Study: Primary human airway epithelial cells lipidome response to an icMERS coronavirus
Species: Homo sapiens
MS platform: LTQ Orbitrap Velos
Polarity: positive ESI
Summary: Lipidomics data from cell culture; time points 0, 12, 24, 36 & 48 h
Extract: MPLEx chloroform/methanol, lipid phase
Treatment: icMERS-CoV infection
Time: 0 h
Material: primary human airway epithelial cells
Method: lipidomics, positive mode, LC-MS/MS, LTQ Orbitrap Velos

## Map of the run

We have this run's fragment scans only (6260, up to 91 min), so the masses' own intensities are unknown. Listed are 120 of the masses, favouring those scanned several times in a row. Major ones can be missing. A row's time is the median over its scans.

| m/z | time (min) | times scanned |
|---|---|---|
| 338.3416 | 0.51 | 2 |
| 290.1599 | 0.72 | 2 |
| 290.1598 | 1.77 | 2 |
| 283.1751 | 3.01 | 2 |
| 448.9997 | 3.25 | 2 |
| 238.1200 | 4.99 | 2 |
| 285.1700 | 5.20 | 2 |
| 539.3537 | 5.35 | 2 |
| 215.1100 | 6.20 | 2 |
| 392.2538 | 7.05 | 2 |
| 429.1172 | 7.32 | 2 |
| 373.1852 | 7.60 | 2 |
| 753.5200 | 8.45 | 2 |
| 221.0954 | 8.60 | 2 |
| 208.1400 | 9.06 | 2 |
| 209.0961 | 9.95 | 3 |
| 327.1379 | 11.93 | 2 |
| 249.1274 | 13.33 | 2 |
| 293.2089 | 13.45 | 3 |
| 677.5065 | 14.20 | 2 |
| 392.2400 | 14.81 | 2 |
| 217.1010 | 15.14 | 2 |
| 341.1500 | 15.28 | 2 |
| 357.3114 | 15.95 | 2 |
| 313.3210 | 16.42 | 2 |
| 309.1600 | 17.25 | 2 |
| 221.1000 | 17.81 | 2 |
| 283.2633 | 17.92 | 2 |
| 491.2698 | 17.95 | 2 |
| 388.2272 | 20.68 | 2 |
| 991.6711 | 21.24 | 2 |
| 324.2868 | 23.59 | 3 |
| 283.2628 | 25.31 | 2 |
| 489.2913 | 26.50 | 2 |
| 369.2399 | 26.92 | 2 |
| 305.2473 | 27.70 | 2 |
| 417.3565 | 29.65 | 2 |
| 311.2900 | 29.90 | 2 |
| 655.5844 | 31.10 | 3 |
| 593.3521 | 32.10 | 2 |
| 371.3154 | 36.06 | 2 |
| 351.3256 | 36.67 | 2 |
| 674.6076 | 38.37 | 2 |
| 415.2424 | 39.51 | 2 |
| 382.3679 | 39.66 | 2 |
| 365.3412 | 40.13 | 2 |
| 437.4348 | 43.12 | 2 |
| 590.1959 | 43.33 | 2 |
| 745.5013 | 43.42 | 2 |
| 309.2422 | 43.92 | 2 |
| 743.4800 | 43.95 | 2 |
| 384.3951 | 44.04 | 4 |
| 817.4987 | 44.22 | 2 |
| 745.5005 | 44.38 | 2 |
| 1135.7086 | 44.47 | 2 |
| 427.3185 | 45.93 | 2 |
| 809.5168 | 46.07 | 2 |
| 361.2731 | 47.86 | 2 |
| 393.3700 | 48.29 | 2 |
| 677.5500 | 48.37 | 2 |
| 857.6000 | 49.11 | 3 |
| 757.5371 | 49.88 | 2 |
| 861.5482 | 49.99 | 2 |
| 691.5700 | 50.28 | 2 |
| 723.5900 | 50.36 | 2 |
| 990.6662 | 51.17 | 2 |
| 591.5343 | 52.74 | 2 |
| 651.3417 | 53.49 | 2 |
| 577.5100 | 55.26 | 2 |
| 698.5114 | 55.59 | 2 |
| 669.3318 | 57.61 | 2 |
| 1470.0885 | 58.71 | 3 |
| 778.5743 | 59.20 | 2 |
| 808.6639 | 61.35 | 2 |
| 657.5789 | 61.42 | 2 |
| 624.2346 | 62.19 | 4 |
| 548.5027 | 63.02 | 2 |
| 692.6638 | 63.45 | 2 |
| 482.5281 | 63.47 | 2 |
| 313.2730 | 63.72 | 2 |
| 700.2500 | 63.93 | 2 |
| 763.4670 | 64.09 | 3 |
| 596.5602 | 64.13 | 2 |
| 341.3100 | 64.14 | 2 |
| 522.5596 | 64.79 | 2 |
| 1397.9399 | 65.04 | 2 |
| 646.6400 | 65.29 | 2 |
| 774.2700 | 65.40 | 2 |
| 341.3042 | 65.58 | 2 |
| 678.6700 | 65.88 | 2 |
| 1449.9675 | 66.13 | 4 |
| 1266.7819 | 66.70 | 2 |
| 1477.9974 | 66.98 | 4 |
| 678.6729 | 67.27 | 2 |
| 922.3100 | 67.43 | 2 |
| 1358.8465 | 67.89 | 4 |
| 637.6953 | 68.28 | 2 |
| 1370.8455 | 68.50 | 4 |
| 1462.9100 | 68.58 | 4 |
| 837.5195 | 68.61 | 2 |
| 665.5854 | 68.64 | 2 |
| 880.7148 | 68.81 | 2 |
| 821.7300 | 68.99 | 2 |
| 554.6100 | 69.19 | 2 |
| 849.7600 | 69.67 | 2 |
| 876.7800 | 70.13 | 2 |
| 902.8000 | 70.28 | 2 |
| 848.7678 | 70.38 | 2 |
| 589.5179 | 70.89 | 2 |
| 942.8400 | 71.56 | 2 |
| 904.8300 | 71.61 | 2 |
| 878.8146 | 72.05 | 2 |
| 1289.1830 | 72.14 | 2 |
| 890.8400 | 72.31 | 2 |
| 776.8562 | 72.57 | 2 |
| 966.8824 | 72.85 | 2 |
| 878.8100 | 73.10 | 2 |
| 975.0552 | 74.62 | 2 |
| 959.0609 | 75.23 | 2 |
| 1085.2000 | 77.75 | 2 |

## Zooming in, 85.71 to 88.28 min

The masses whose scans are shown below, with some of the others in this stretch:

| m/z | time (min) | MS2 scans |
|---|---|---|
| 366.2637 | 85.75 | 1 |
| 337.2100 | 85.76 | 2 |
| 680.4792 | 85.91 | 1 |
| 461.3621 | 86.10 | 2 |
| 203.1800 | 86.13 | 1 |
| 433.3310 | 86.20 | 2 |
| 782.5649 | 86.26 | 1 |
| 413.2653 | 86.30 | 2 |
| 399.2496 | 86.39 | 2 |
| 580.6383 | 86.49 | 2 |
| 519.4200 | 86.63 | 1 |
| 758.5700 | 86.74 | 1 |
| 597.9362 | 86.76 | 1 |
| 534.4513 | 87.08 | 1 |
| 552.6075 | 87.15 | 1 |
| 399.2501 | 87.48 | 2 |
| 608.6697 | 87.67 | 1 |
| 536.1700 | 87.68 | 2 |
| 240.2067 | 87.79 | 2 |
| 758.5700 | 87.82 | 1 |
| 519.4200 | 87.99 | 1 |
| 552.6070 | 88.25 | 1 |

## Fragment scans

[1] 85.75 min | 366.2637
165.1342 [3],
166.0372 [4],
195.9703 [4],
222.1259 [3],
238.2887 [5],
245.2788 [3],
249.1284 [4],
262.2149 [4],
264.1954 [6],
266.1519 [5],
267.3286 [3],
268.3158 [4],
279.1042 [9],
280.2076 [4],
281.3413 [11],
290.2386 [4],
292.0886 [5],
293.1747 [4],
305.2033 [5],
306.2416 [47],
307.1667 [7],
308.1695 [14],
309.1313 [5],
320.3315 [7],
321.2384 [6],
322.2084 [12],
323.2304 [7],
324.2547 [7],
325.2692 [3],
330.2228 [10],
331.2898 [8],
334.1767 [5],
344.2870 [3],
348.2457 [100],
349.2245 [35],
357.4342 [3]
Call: Likely formula C21H35NO4 ([M+H]+, ion C21H36NO4+). Much of the strong signal is not assigned to this ion.

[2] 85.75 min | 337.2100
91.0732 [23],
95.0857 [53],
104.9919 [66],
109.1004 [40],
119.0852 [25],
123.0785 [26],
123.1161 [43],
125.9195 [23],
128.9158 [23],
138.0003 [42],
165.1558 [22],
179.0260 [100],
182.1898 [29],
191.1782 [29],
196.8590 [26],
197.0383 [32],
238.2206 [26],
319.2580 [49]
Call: Small ions: 123.1161 C9H15+, 119.0852 C9H11+, 109.1004 C8H13+, 95.0857 C7H11+. No formula scored well. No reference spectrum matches.

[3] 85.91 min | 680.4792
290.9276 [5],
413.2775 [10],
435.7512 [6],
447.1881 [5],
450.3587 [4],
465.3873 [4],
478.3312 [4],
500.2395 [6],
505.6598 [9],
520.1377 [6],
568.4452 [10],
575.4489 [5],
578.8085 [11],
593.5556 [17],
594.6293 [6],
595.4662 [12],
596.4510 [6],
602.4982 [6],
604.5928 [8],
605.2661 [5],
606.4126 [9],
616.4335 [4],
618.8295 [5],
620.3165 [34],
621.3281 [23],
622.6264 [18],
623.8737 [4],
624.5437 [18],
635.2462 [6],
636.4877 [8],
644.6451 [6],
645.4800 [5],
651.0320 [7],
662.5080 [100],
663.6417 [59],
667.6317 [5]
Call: Tentative composition C42H67NO4P+. This ion alone may not settle the call. Much of the strong signal is not assigned to this ion.

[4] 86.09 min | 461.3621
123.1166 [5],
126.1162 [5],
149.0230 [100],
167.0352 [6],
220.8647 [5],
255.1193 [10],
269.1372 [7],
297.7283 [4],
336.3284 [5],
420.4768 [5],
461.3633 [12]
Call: Tentative composition C29H49O4+. This spectrum alone may not be enough to confirm it. Estimated probability 0.65.
Peak formulas, by exact mass:
- 123.1166: C9H15+
- 149.0230: C8H5O3+
- 461.3633: precursor

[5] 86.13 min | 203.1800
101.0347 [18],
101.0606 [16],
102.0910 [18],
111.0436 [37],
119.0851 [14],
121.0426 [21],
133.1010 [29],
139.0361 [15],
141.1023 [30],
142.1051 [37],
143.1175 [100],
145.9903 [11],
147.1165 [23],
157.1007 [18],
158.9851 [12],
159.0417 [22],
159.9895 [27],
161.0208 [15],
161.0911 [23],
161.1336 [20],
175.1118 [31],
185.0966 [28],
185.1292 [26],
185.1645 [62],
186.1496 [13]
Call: Precursor loses C3H6 to 161.1336, C4H8 to 147.1165. Small ions: 147.1165 C11H15+, 133.1010 C10H13+, 119.0851 C9H11+. No formula scored well. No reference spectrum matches.

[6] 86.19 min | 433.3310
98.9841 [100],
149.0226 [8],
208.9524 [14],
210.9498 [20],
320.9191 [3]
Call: The ion is C27H45O4+. This scan alone may not settle the call. Much of the strong signal is not assigned to this ion.

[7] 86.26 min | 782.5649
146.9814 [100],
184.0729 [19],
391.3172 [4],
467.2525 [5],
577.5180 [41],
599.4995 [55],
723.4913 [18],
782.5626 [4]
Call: [M+Na]+ of PC 34:1, C42H82NO8P. Estimated probability 0.97.
Peak formulas, by exact mass:
- 146.9814: C2H5NaO4P+
- 467.2525: C23H41NaO6P+
- 723.4913: C39H73NaO8P+ (loss of C3H9N)
- 782.5626: precursor

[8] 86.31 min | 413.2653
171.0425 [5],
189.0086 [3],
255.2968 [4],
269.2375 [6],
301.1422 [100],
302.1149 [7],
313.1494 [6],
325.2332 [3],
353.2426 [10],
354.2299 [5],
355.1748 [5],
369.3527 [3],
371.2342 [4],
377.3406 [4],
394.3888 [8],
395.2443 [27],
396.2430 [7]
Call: Tentative composition C24H38NaO4+. Estimated probability 0.68.
Peak formulas, by exact mass:
- 171.0425: C9H8NaO2+
- 301.1422: C16H22NaO4+ (loss of C8H16)
- 353.2426: C22H34NaO2+ (loss of C2H4O2)
Chance of each structure for C24H38O4 [M+Na]+:
- Diisooctyl phthalate, CC(C)CCCCCOC(=O)c1ccccc1C(=O)OCCCCCC(C)C 7%
- Dioctyl Phthalate, CCCCCCCCOC(=O)c1ccccc1C(=O)OCCCCCCCC 3%
- other 90%

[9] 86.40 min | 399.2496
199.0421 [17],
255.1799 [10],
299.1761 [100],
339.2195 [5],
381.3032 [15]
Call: [M+H]+ of C18H39O7P, probably Tri(butoxyethyl)phosphate, CCCCOCCOP(=O)(OCCOCCCC)OCCOCCCC. This scan alone may not settle the call. Estimated probability 0.85.
Peak formulas, by exact mass:
- 299.1761: C16H28O3P+
Chance of each structure for C18H39O7P [M+H]+:
- Tri(butoxyethyl)phosphate, CCCCOCCOP(=O)(OCCOCCCC)OCCOCCCC 85%
- other 15%

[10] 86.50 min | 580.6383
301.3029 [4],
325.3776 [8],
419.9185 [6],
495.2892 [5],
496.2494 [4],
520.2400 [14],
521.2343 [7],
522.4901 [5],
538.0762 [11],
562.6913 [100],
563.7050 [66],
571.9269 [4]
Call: Likely inorganic or metal-containing ion. Estimated probability 0.80.

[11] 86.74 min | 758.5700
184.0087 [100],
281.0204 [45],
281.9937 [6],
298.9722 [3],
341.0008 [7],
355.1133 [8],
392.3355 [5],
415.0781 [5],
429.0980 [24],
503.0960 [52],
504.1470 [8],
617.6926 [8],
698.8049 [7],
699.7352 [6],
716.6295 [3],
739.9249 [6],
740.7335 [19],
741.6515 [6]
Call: Tentative composition C42H81NO8P+.

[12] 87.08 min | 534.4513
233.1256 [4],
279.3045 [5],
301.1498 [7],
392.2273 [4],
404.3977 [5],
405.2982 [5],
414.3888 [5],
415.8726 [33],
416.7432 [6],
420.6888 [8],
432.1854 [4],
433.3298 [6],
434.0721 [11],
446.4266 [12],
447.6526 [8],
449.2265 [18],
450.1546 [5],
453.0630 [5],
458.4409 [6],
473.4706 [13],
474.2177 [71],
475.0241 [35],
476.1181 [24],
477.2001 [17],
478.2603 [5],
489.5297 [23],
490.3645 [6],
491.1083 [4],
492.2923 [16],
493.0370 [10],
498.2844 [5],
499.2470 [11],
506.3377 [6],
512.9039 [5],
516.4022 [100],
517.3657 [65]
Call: Tentative composition C33H60NO4+.

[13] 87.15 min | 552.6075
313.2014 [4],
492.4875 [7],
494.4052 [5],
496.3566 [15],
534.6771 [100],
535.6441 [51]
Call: Likely inorganic or metal-containing ion. Estimated probability 0.80.

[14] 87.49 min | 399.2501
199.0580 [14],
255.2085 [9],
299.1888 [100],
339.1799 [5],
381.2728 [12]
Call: The ion is C18H40O7P+. This scan alone may not settle the call. Much of the strong signal is not assigned to this ion.

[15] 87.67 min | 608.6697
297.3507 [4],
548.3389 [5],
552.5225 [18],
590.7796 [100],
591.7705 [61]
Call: Tentative composition C41H86NO+.

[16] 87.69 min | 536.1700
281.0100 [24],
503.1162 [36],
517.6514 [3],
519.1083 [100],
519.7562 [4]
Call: Likely siloxane background ion. This scan alone may not settle the call. Estimated probability 0.93.

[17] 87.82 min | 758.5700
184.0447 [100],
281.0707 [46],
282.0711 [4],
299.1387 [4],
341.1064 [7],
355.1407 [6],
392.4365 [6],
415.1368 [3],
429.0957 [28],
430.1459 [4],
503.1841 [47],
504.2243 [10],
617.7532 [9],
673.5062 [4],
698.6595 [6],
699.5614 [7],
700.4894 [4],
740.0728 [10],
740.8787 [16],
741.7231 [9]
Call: Tentative composition C42H81NO8P+.

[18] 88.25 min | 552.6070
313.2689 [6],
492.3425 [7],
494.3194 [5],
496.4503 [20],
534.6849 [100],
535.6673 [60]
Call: Tentative composition C37H78NO+.

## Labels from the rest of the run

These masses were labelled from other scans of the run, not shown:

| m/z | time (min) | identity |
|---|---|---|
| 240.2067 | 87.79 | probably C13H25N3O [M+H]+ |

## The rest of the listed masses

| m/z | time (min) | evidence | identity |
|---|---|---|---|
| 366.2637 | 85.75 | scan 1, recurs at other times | probably C21H35NO4 [M+H]+ (the spectrum may be mixed) (perhaps background, or a peak's tail) |
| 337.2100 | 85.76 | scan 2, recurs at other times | unknown (perhaps background, or a peak's tail) |
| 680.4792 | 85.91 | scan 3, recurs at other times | tentatively C42H67NO4P+ (the spectrum may be mixed) (perhaps background, or a peak's tail) |
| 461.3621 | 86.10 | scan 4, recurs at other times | tentatively C29H49O4+ (perhaps background, or a peak's tail) |
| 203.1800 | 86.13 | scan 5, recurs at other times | unknown (perhaps background, or a peak's tail) |
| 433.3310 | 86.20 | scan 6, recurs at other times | probably C27H45O4+ (the spectrum may be mixed) (perhaps background, or a peak's tail) |
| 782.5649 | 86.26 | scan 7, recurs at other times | PC 34:1, C42H82NO8P [M+Na]+ (perhaps background, or a peak's tail) |
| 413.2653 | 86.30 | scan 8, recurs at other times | tentatively C24H38NaO4+ (perhaps background, or a peak's tail) |
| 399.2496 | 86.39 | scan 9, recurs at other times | likely Tri(butoxyethyl)phosphate, C18H39O7P [M+H]+, usually a lab contaminant (perhaps background, or a peak's tail) |
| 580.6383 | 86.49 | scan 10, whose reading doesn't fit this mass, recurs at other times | unknown (perhaps background, or a peak's tail) |
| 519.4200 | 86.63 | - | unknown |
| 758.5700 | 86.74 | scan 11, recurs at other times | tentatively C42H81NO8P+ (perhaps background, or a peak's tail) |
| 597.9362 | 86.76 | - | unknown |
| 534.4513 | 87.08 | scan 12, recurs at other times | tentatively C33H60NO4+ (perhaps background, or a peak's tail) |
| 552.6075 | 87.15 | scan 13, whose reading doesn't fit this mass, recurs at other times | unknown (perhaps background, or a peak's tail) |
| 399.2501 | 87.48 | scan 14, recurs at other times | probably C18H40O7P+ (the spectrum may be mixed) (perhaps background, or a peak's tail) |
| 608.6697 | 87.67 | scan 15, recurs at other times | tentatively C41H86NO+ (perhaps background, or a peak's tail) |
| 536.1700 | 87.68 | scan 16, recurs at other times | probably a siloxane background ion (perhaps background, or a peak's tail) |
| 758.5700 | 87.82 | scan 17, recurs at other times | tentatively C42H81NO8P+ (perhaps background, or a peak's tail) |
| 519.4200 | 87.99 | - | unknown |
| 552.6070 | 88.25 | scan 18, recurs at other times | tentatively C37H78NO+ (perhaps background, or a peak's tail) |